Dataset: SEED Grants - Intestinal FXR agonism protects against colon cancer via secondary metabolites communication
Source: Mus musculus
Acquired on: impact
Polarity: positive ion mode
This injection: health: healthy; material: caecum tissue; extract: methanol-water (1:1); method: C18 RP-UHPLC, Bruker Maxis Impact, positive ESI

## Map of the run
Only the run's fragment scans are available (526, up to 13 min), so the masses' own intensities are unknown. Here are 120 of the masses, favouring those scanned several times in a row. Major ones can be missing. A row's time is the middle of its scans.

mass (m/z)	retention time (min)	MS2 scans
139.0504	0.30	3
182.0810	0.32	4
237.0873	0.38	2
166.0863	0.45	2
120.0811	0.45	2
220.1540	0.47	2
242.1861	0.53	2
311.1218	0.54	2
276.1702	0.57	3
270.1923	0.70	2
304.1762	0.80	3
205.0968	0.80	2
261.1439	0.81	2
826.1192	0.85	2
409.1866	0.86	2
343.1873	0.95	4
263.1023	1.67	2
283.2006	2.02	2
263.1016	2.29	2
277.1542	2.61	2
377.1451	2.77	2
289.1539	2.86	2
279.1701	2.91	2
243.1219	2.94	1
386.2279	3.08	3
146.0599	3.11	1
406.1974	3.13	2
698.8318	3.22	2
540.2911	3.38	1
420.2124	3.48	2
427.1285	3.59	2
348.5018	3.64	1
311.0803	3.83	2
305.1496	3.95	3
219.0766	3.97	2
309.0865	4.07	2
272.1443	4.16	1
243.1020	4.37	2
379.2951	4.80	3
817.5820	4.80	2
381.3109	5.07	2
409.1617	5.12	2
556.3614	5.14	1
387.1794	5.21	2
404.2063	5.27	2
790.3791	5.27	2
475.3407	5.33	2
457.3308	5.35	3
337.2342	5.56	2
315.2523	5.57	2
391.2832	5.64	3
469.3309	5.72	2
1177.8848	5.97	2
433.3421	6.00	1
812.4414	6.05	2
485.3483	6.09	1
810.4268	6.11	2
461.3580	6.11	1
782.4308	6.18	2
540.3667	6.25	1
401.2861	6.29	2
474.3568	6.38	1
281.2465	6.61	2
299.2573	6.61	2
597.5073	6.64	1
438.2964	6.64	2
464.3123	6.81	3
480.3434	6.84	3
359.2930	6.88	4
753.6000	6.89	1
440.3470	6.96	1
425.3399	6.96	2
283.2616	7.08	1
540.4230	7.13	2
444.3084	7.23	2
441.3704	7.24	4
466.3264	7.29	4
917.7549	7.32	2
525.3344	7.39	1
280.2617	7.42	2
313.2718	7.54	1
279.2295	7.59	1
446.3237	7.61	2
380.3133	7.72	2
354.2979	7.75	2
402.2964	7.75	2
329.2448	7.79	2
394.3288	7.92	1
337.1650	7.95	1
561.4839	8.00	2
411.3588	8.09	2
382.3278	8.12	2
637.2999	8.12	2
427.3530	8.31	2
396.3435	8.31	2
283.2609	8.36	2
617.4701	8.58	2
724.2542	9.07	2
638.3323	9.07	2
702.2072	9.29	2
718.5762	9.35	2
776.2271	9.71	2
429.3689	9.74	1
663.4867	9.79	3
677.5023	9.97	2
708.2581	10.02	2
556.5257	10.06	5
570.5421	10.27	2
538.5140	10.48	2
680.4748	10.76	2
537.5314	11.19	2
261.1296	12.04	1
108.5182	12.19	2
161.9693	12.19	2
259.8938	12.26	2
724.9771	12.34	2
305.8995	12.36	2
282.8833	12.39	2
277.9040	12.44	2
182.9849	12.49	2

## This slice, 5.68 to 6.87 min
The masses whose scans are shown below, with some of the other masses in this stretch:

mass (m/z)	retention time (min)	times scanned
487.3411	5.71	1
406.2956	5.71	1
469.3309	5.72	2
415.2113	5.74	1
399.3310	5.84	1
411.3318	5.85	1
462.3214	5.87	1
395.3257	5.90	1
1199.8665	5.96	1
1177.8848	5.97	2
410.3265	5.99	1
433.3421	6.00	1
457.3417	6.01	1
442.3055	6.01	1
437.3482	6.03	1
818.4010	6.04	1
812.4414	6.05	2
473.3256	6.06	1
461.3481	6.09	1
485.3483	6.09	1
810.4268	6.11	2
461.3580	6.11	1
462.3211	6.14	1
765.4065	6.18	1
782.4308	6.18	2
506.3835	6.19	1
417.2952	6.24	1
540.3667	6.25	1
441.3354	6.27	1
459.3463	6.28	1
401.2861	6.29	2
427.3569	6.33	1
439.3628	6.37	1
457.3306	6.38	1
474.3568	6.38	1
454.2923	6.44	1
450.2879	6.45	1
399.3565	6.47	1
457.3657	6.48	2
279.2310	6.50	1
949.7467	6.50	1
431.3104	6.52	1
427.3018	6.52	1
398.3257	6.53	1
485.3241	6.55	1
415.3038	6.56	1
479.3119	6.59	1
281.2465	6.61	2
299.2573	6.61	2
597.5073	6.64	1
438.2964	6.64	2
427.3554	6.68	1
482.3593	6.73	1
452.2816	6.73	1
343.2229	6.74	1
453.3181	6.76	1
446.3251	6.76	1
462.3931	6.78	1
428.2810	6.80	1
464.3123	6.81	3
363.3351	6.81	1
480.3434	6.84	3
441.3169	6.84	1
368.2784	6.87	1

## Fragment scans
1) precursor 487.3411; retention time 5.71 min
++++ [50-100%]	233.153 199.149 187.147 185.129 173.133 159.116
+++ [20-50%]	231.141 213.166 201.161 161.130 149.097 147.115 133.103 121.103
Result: Ion formula C30H47O5+; adduct and structure open.
Annotated peaks:
  149.097 C10H13O+
  159.116 C12H15+
  173.133 C13H17+
  187.147 C14H19+
  199.149 C15H19+
  201.161 C15H21+
  213.166 C16H21+
  233.153 C15H21O2+

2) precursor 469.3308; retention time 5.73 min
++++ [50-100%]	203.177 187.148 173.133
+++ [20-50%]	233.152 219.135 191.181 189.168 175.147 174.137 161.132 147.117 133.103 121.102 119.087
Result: Ion formula C30H45O4+; adduct and structure open. Class: Prenol lipids.
Annotated peaks:
  121.102 C9H13+
  133.103 C10H13+
  147.117 C11H15+
  161.132 C12H17+
  173.133 C13H17+
  175.147 C13H19+
  187.148 C14H19+
  233.152 C15H21O2+

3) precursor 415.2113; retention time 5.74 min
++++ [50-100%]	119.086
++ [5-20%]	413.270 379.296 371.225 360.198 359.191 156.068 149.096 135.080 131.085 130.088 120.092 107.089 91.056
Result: Tentative composition C24H31O6+.
Annotated peaks:
  119.086 C9H11+
  131.085 C10H11+
  135.080 C9H11O+
  149.096 C10H13O+
  371.225 C23H31O4+ (CO2 lost)

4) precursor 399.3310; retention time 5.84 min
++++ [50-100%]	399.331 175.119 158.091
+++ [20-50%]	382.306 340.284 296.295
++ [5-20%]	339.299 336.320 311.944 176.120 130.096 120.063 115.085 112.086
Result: Ion C21H43N4O3+, likely [M+H]+ of C21H42N4O3; structure open. Class: Carboxylic acids and derivatives.
Annotated peaks:
  112.086 C5H10N3+
  115.085 C5H11N2O+
  130.096 C5H12N3O+
  158.091 C6H12N3O2+
  175.119 C6H15N4O2+
  296.295 C19H38NO+
  339.299 C20H39N2O2+ (CH4N2O lost)
  340.284 C20H38NO3+ (CH5N3 lost)
  382.306 C21H40N3O3+ (NH3 lost)
  399.331 C21H43N4O3+ precursor

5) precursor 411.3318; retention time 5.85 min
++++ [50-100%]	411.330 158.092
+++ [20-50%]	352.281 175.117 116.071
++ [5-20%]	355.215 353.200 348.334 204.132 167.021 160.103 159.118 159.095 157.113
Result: Ion C22H43N4O3+, likely [M+H]+ of C22H42N4O3; structure open. Class: Carboxylic acids and derivatives. This scan alone may not settle the call.
Annotated peaks:
  116.071 C5H10NO2+
  158.092 C6H12N3O2+
  159.118 C12H15+
  175.117 C6H15N4O2+
  204.132 C8H18N3O3+
  352.281 C21H38NO3+ (CH5N3 lost)
  411.330 C22H43N4O3+ precursor

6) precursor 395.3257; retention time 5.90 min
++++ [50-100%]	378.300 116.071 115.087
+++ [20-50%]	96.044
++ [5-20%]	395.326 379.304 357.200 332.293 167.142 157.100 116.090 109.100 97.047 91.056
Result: Ion C23H43N2O3+, likely [M+H]+ of C23H42N2O3; structure open. Class: Carboxylic acids and derivatives.
Annotated peaks:
  96.044 C5H6NO+
  109.100 C8H13+
  115.087 C5H11N2O+
  116.071 C5H10NO2+
  157.100 C12H13+
  167.142 C11H19O+
  332.293 C22H38NO+ (CH5NO2 lost)
  378.300 C23H40NO3+ (NH3 lost)

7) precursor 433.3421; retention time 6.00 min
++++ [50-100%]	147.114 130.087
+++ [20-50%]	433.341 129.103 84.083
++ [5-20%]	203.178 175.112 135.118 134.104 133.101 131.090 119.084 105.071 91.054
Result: [M+H]+ of FA 20:4 amide of lysine, C26H44N2O3.
Annotated peaks:
  91.054 C7H7+
  105.071 C8H9+
  119.084 C9H11+
  129.103 C6H13N2O+
  130.087 C6H12NO2+
  133.101 C10H13+
  135.118 C10H15+
  147.114 C6H15N2O2+
  175.112 C12H15O+
  203.178 C15H23+

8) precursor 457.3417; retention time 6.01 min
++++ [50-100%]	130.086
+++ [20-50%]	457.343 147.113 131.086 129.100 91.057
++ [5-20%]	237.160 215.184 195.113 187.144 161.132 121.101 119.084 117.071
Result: A weak lead: FA 22:6 amide of lysine, C28H44N2O3, [M+H]+.
Annotated peaks:
  117.071 C9H9+
  121.101 C9H13+
  130.086 C6H12NO2+
  131.086 C10H11+
  147.113 C6H15N2O2+
  161.132 C12H17+
  187.144 C9H19N2O2+
  195.113 C10H15N2O2+
  237.160 C13H21N2O2+
  457.343 C28H45N2O3+ precursor

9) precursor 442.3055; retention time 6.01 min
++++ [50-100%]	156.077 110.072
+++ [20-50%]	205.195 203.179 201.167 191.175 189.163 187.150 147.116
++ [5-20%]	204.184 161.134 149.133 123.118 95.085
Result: Ion formula C24H41N3NaO3+; adduct and structure open. This ion alone may not settle the call.
Annotated peaks:
  95.085 C7H11+
  123.118 C9H15+
  149.133 C11H17+
  161.134 C12H17+
  187.150 C14H19+
  203.179 C15H23+
  205.195 C15H25+

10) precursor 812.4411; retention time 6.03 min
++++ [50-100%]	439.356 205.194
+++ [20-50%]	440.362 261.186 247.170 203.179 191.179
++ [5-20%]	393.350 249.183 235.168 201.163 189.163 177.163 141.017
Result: Ion C41H66NO15+, likely [M+NH4]+ of C41H62O15; structure open. Class: Prenol lipids.
Annotated peaks:
  141.017 C6H5O4+
  177.163 C13H21+
  189.163 C14H21+
  191.179 C14H23+
  201.163 C15H21+
  203.179 C15H23+
  205.194 C15H25+
  235.168 C15H23O2+
  247.170 C16H23O2+
  249.183 C16H25O2+
  261.186 C17H25O2+
  393.350 C29H45+
  439.356 C30H47O2+
Structure candidates for C41H62O15 [M+NH4]+, most likely first:
  48% Betavulgaroside IV, CC1(C)CCC2(C(=O)O)CCC3(C)C(=CCC4C5(C)CCC(OC6OC(C(=O)O)C(O)C(OC(OCC(=O)O)C(O)C(=O)O)C6O)C(C)(C)C5CCC43C)C2C1
  9% CC1C(OC2OC(C(=O)O)C(O)C(O)C2OC2OC(C(=O)O)C(O)C(O)C2O)CCC2(C)C1CCC1(C)C2CC=C2C3CC(C)(C(=O)O)CCC3(C)CCC21C
  43% none of these

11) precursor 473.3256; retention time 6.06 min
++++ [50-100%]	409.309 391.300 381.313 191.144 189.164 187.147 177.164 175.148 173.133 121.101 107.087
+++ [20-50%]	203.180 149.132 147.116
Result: Level 3: related to the [M+H]+ ion of ilexgeninA, CC1CCC2(C(=O)O)CCC3(C)C(=CCC4C5(C)CCC(O)C(C)(C(=O)O)C5CCC43C)C2C1(C)O, with -CH2O (-30.0106 Da). Likely C29H44O5, observed as [M+H]+. The formula is firmer than the structure.
Annotated peaks:
  107.087 C8H11+
  121.101 C9H13+
  147.116 C11H15+
  149.132 C11H17+
  173.133 C13H17+
  175.148 C13H19+
  177.164 C13H21+
  187.147 C14H19+
  189.164 C14H21+
  191.144 C13H19O+
  391.300 C28H39O+
  409.309 C28H41O2+ (CH2O2 + H2O lost)

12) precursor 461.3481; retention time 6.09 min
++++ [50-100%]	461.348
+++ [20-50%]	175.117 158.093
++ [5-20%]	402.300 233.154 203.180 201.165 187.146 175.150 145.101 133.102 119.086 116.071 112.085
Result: C26H44N4O3, [M+H]+: FA 20:4 amide of arginine or an isomer (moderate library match). Double-bond position and branching are not determined. Class: N-acyl amide.
Annotated peaks:
  112.085 C5H10N3+
  116.071 C5H10NO2+
  119.086 C9H11+
  133.102 C10H13+
  145.101 C11H13+
  158.093 C6H12N3O2+
  175.117 C6H15N4O2+
  203.180 C15H23+
  402.300 C25H40NO3+ (CH5N3 lost)
  461.348 C26H45N4O3+ precursor

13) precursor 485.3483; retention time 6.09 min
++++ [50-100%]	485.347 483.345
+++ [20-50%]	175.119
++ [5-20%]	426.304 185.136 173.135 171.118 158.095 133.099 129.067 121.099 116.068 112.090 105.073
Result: Tentative composition C28H45N4O3+.

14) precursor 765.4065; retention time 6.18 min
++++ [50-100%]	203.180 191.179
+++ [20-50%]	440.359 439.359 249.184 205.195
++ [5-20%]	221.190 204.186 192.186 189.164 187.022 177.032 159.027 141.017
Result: Tentative composition C40H61O14+.
Annotated peaks:
  141.017 C6H5O4+
  187.022 C7H7O6+
  189.164 C14H21+
  191.179 C14H23+
  203.180 C15H23+
  205.195 C15H25+
  221.190 C15H25O+
  249.184 C16H25O2+
  439.359 C30H47O2+
Structure candidates for C40H60O14 [M+H]+, most likely first:
  23% Spinacoside D, CC1(C)CCC2(C(=O)O)CCC3(C)C(=CCC4C5(C)CCC(OC6OC(C(=O)O)C(O)C(OC(OCC(=O)O)C(=O)O)C6O)C(C)(C)C5CCC43C)C2C1
  77% none of these

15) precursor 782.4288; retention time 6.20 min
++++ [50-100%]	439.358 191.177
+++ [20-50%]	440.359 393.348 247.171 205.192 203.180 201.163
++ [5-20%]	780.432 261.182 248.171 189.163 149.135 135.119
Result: Ion C40H64NO14+, likely [M+NH4]+ of C40H60O14; structure open. Class: Prenol lipids.
Annotated peaks:
  189.163 C14H21+
  191.177 C14H23+
  201.163 C15H21+
  203.180 C15H23+
  247.171 C16H23O2+
  393.348 C29H45+
  439.358 C30H47O2+
Structure candidates for C40H60O14 [M+NH4]+, most likely first:
  14% Spinacoside D, CC1(C)CCC2(C(=O)O)CCC3(C)C(=CCC4C5(C)CCC(OC6OC(C(=O)O)C(O)C(OC(OCC(=O)O)C(=O)O)C6O)C(C)(C)C5CCC43C)C2C1
  7% CC1(C)CCC2(C(=O)OC3OC(C(=O)O)C(O)C(O)C3O)CCC3(C)C(=CCC4C5(C)CCC(OC(OCC(=O)O)C(=O)O)C(C)(C)C5CCC43C)C2C1 (in silico)
  79% none of these

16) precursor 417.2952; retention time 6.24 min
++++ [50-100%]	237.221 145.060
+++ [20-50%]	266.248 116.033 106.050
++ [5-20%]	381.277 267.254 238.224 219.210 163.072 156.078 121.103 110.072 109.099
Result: Ion C21H41N2O6+, likely [M+H]+ of C21H40N2O6; structure open.
Annotated peaks:
  106.050 C3H8NO3+
  109.099 C8H13+
  116.033 C4H6NO3+
  121.103 C9H13+
  145.060 C5H9N2O3+
  163.072 C5H11N2O4+
  219.210 C16H27+
  237.221 C16H29O+
  266.248 C17H32NO+
  381.277 C21H37N2O4+ (2 H2O lost)
Structure candidates for C21H40N2O6 [M+H]+, most likely first:
  13% CCCCCCCCCCCCCC(O)CC(=O)NCC(=O)NC(CO)C(=O)O (in silico)
  7% CC(C)CCCCCCCCCCC(O)CC(=O)NCC(=O)NC(CO)C(=O)O (in silico)
  80% none of these

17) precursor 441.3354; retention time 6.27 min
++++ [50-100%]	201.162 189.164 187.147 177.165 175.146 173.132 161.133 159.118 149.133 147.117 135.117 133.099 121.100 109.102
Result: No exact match. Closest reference: arjunic acid, CC1(C)CCC2(C(=O)O)CCC3(C)C(=CCC4C5(C)CC(O)C(O)C(C)(C)C5CCC43C)C2C1O ([M+H-H2O]+ 471.3469), shifted by -30.0106 (-CH2O). That gives C29H45O3+. The link is tentative.
Annotated peaks:
  109.102 C8H13+
  121.100 C9H13+
  133.099 C10H13+
  135.117 C10H15+
  147.117 C11H15+
  149.133 C11H17+
  159.118 C12H15+
  161.133 C12H17+
  173.132 C13H17+
  175.146 C13H19+
  177.165 C13H21+
  187.147 C14H19+
  189.164 C14H21+
  201.162 C15H21+

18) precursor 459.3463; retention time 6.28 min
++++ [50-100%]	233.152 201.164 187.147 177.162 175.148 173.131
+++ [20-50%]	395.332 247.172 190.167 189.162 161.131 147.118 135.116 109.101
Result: Ion C29H47O4+, likely [M+H]+ of C29H46O4; structure open. Class: Prenol lipids.
Annotated peaks:
  109.101 C8H13+
  135.116 C10H15+
  147.118 C11H15+
  161.131 C12H17+
  173.131 C13H17+
  175.148 C13H19+
  177.162 C13H21+
  187.147 C14H19+
  189.162 C14H21+
  201.164 C15H21+
  233.152 C15H21O2+
  395.332 C28H43O+ (CH2O2 + H2O lost)

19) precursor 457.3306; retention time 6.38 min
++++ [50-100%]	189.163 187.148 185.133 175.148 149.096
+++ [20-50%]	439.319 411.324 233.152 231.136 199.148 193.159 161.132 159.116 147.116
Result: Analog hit: Platanic acid | CC(=O)C1CCC2(C(=O)O)CCC3(C)C(CCC4C5(C)CCC(O)C(C)(C)C5CCC43C)C12 | [M+H]+ | delta -2.0157 | -H2. Ion C29H45O4+, neutral C29H44O4. Treat the relationship as a lead only.
Annotated peaks:
  147.116 C11H15+
  159.116 C12H15+
  161.132 C12H17+
  175.148 C13H19+
  185.133 C14H17+
  187.148 C14H19+
  189.163 C14H21+
  199.148 C15H19+
  231.136 C15H19O2+
  233.152 C15H21O2+
  411.324 C28H43O2+ (CH2O2 lost)
  439.319 C29H43O3+ (H2O lost)

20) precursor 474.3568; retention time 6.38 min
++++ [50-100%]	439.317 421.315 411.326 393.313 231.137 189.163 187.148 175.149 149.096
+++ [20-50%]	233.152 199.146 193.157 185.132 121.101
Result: Elutes with scan 19, and together they fit one molecule, C29H44O4, as [M+H]+ there and [M+NH4]+ here. The ion is then C29H48NO4+.
Annotated peaks:
  121.101 C9H13+
  149.096 C10H13O+
  175.149 C13H19+
  185.132 C14H17+
  187.148 C14H19+
  189.163 C14H21+
  193.157 C13H21O+
  199.146 C15H19+
  231.137 C15H19O2+
  233.152 C15H21O2+
  393.313 C28H41O+
  411.326 C28H43O2+ (CH5NO2 lost)
  439.317 C29H43O3+ (H2O + NH3 lost)

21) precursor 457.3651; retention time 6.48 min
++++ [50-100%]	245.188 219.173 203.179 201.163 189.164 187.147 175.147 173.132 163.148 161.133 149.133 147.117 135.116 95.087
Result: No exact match. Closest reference: Soyaspongenol C, CC1(C)C=CC2(C)CCC3(C)C(=CCC4C5(C)CCC(O)C(C)(CO)C5CCC43C)C2C1 ([M+H]+ 441.3727), shifted by +15.9949 (+O). That gives C30H48O3 ([M+H]+). Suggests an extra oxygen (hydroxylated or oxidized form). The formula is firmer than the structure.
Annotated peaks:
  95.087 C7H11+
  135.116 C10H15+
  147.117 C11H15+
  149.133 C11H17+
  161.133 C12H17+
  163.148 C12H19+
  173.132 C13H17+
  175.147 C13H19+
  187.147 C14H19+
  189.164 C14H21+
  201.163 C15H21+
  203.179 C15H23+
  219.173 C15H23O+
  245.188 C17H25O+

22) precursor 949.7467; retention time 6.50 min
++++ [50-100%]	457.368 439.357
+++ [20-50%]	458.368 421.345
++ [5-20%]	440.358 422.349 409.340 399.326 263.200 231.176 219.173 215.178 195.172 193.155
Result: Tentative composition C60H101O8+.
Annotated peaks:
  195.172 C13H23O+
  215.178 C16H23+
  219.173 C15H23O+
  231.176 C16H23O+
  263.200 C17H27O2+
  399.326 C27H43O2+
  421.345 C30H45O+
  439.357 C30H47O2+
  457.368 C30H49O3+

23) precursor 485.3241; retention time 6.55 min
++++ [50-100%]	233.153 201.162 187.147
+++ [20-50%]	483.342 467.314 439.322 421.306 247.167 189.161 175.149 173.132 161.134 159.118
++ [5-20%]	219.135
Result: Ion formula C30H45O5+; adduct and structure open. Class: Prenol lipids.
Annotated peaks:
  159.118 C12H15+
  161.134 C12H17+
  173.132 C13H17+
  175.149 C13H19+
  187.147 C14H19+
  201.162 C15H21+
  233.153 C15H21O2+
  247.167 C16H23O2+
  421.306 C29H41O2+ (CH2O2 + H2O lost)
  439.322 C29H43O3+ (CH2O2 lost)
  467.314 C30H43O4+ (H2O lost)

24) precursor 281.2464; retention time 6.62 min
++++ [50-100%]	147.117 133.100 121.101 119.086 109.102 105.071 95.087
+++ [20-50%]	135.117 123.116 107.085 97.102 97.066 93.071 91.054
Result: Ion formula C18H33O2+; adduct and structure open. Class: Fatty Acyls.
Annotated peaks:
  91.054 C7H7+
  93.071 C7H9+
  95.087 C7H11+
  97.066 C6H9O+
  97.102 C7H13+
  105.071 C8H9+
  107.085 C8H11+
  109.102 C8H13+
  119.086 C9H11+
  121.101 C9H13+
  123.116 C9H15+
  133.100 C10H13+
  135.117 C10H15+
  147.117 C11H15+

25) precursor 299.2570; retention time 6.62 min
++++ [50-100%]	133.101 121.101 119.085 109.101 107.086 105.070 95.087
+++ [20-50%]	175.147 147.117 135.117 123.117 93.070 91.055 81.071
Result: Tentatively 10-Oxooctadecanoic acid, CCCCCCCCC(=O)CCCCCCCCC(=O)O (C18H34O3, [M+H]+). Class: Fatty Acyls.
Annotated peaks:
  81.071 C6H9+
  91.055 C7H7+
  93.070 C7H9+
  95.087 C7H11+
  105.070 C8H9+
  107.086 C8H11+
  109.101 C8H13+
  119.085 C9H11+
  121.101 C9H13+
  123.117 C9H15+
  133.101 C10H13+
  135.117 C10H15+
  147.117 C11H15+
Structure candidates for C18H34O3 [M+H]+, most likely first:
  60% 10-Oxooctadecanoic acid, CCCCCCCCC(=O)CCCCCCCCC(=O)O
  40% none of these

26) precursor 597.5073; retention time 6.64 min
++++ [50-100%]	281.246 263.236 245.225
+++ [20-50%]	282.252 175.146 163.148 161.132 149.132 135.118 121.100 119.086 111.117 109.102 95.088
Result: Appears at about the same time as scan 25, and the two masses fit one molecule, C18H34O3, as [M+H]+ there and [2M+H]+ here. That would make the ion C36H69O6+.
Annotated peaks:
  109.102 C8H13+
  111.117 C8H15+
  119.086 C9H11+
  121.100 C9H13+
  135.118 C10H15+
  149.132 C11H17+
  161.132 C12H17+
  163.148 C12H19+
  245.225 C18H29+
  263.236 C18H31O+
  281.246 C18H33O2+

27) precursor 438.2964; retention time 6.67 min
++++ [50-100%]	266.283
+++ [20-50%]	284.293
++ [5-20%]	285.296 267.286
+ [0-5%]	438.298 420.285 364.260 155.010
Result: [M+H]+ of C21H44NO6P. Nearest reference: LPE O-16:1; the fit is partial. The chain is known only by its carbons and double bonds. (ether lysophosphatidylethanolamine).
Annotated peaks:
  155.010 C3H8O5P+
  266.283 C18H36N+
  284.293 C18H38NO+
  364.260 C18H39NO4P+ (C3H6O2 lost)
  420.285 C21H43NO5P+ (H2O lost)
  438.298 C21H45NO6P+ precursor

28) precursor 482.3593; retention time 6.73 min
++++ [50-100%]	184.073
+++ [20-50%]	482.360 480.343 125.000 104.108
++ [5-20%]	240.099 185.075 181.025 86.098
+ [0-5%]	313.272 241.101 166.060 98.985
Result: [M+H]+ of C24H52NO6P. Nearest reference: LPC O-16:0; the fit is partial. Compound class: ether lysophosphatidylcholine.
Annotated peaks:
  98.985 H4O4P+
  104.108 C5H14NO+
  125.000 C2H6O4P+
  184.073 C5H15NO4P+
  482.360 C24H53NO6P+ precursor

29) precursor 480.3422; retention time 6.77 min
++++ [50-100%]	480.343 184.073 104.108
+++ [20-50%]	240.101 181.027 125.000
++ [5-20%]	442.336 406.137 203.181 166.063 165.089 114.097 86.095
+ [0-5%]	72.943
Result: Ion C24H51NO6P+, likely [M+H]+ of C24H50NO6P; structure open. Class: Glycerophospholipids.
Annotated peaks:
  86.095 C5H12N+
  104.108 C5H14NO+
  125.000 C2H6O4P+
  166.063 C5H13NO3P+
  184.073 C5H15NO4P+
  203.181 C15H23+
  480.343 C24H51NO6P+ precursor

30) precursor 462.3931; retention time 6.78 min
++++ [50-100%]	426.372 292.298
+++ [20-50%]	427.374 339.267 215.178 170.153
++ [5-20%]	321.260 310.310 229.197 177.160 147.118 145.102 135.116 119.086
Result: Ion C29H52NO3+, likely [M+H]+ of C29H51NO3; structure open. Class: Steroids and steroid derivatives.
Annotated peaks:
  119.086 C9H11+
  135.116 C10H15+
  145.102 C11H13+
  147.118 C11H15+
  170.153 C10H20NO+
  215.178 C16H23+
  229.197 C17H25+
  292.298 C20H38N+
  310.310 C20H40NO+
  426.372 C29H48NO+ (2 H2O lost)

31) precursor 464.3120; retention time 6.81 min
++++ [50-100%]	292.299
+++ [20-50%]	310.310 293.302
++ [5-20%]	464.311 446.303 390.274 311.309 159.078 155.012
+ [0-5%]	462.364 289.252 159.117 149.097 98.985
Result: Ion C23H47NO6P+, likely [M+H]+ of C23H46NO6P; structure open. Class: Glycerophospholipids.
Annotated peaks:
  292.299 C20H38N+
  310.310 C20H40NO+
  390.274 C20H41NO4P+ (C3H6O2 lost)
  446.303 C23H45NO5P+ (H2O lost)
  464.311 C23H47NO6P+ precursor
Structure candidates for C23H46NO6P [M+H]+, most likely first:
  14% CCCCCC=CCC=CCCCCCCCCNCCOP(=O)(O)OCC(O)CO (in silico)
  86% none of these

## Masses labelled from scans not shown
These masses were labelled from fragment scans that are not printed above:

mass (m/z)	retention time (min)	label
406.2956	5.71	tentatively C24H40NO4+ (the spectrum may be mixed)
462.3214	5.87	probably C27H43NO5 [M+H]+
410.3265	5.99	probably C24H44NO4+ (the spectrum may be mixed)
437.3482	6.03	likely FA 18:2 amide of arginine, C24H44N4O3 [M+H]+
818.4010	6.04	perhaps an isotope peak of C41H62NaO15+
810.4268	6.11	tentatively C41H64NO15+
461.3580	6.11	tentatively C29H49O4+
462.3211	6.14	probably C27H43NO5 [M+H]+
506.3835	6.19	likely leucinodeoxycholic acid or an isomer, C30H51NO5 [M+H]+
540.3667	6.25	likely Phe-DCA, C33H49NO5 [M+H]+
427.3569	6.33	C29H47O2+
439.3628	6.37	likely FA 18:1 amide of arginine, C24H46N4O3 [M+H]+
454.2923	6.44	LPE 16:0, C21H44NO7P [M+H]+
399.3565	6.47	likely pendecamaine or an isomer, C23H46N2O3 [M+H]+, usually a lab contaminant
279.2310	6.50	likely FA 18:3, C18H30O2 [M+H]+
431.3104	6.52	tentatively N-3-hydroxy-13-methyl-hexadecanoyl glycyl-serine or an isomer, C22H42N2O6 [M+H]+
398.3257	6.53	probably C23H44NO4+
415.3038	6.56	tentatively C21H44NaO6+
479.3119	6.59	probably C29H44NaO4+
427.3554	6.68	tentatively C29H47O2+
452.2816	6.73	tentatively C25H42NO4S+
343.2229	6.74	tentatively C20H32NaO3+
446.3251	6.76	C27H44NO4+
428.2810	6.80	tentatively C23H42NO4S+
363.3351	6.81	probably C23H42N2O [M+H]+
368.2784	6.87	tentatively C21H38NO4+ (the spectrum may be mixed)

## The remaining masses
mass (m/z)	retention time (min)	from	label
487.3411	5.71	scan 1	C30H47O5+
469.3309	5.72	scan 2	C30H45O4+
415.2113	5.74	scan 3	tentatively C24H31O6+
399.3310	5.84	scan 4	probably C21H42N4O3 [M+H]+
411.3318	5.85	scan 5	probably C22H42N4O3 [M+H]+
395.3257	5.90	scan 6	probably C23H42N2O3 [M+H]+
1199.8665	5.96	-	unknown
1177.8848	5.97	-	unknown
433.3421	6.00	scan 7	FA 20:4 amide of lysine, C26H44N2O3 [M+H]+
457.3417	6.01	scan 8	tentatively FA 22:6 amide of lysine, C28H44N2O3 [M+H]+
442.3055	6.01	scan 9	probably C24H41N3NaO3+
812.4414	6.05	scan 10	probably C41H62O15 [M+NH4]+
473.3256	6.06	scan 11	probably C29H44O5 [M+H]+
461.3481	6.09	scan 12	tentatively FA 20:4 amide of arginine or an isomer, C26H44N4O3 [M+H]+
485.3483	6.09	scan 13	tentatively C28H45N4O3+
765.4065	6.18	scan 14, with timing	probably [M+H]+ of the molecule that gives 782.4308 (C40H60O14)
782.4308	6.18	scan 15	probably C40H60O14 [M+NH4]+
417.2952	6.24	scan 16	probably C21H40N2O6 [M+H]+
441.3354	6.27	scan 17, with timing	probably [M+H-H2O]+ of the molecule that gives 459.3463 (C29H46O4)
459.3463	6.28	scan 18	probably C29H46O4 [M+H]+
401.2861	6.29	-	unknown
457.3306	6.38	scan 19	probably C29H44O4 [M+H]+
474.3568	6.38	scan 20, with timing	probably [M+NH4]+ of the molecule that gives 457.3306 (C29H44O4)
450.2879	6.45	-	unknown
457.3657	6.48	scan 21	probably C30H48O3 [M+H]+
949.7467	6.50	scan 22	tentatively C60H101O8+
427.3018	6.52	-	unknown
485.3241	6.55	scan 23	C30H45O5+
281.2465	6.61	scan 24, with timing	probably [M+H-H2O]+ of the molecule that gives 299.2573 (tentatively 10-Oxooctadecanoic acid)
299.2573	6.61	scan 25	tentatively 10-Oxooctadecanoic acid, C18H34O3 [M+H]+
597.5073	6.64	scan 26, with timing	probably [2M+H]+ of the molecule that gives 299.2573 (tentatively 10-Oxooctadecanoic acid)
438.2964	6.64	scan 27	tentatively LPE O-16:1 or an isomer, C21H44NO6P [M+H]+
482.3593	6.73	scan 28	tentatively LPC O-16:0 or an isomer, C24H52NO6P [M+H]+
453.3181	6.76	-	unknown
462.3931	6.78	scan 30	probably C29H51NO3 [M+H]+
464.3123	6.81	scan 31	probably C23H46NO6P [M+H]+
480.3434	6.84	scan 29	probably C24H50NO6P [M+H]+
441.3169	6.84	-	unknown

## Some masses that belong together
- At 6.18 min, 2 masses probably come from one molecule, C40H60O14: 782.4308 [M+NH4]+ and 765.4065 [M+H]+.
- At 6.28 min, 2 masses probably come from one molecule, C29H46O4: 459.3463 [M+H]+ and 441.3354 [M+H-H2O]+.
- At 6.38 min, 2 masses probably come from one molecule, C29H44O4: 457.3306 [M+H]+ and 474.3568 [M+NH4]+.
- At 6.61 min, 3 masses probably come from one molecule, tentatively 10-Oxooctadecanoic acid (C18H34O3): 299.2573 [M+H]+, 281.2465 [M+H-H2O]+ and 597.5073 [2M+H]+.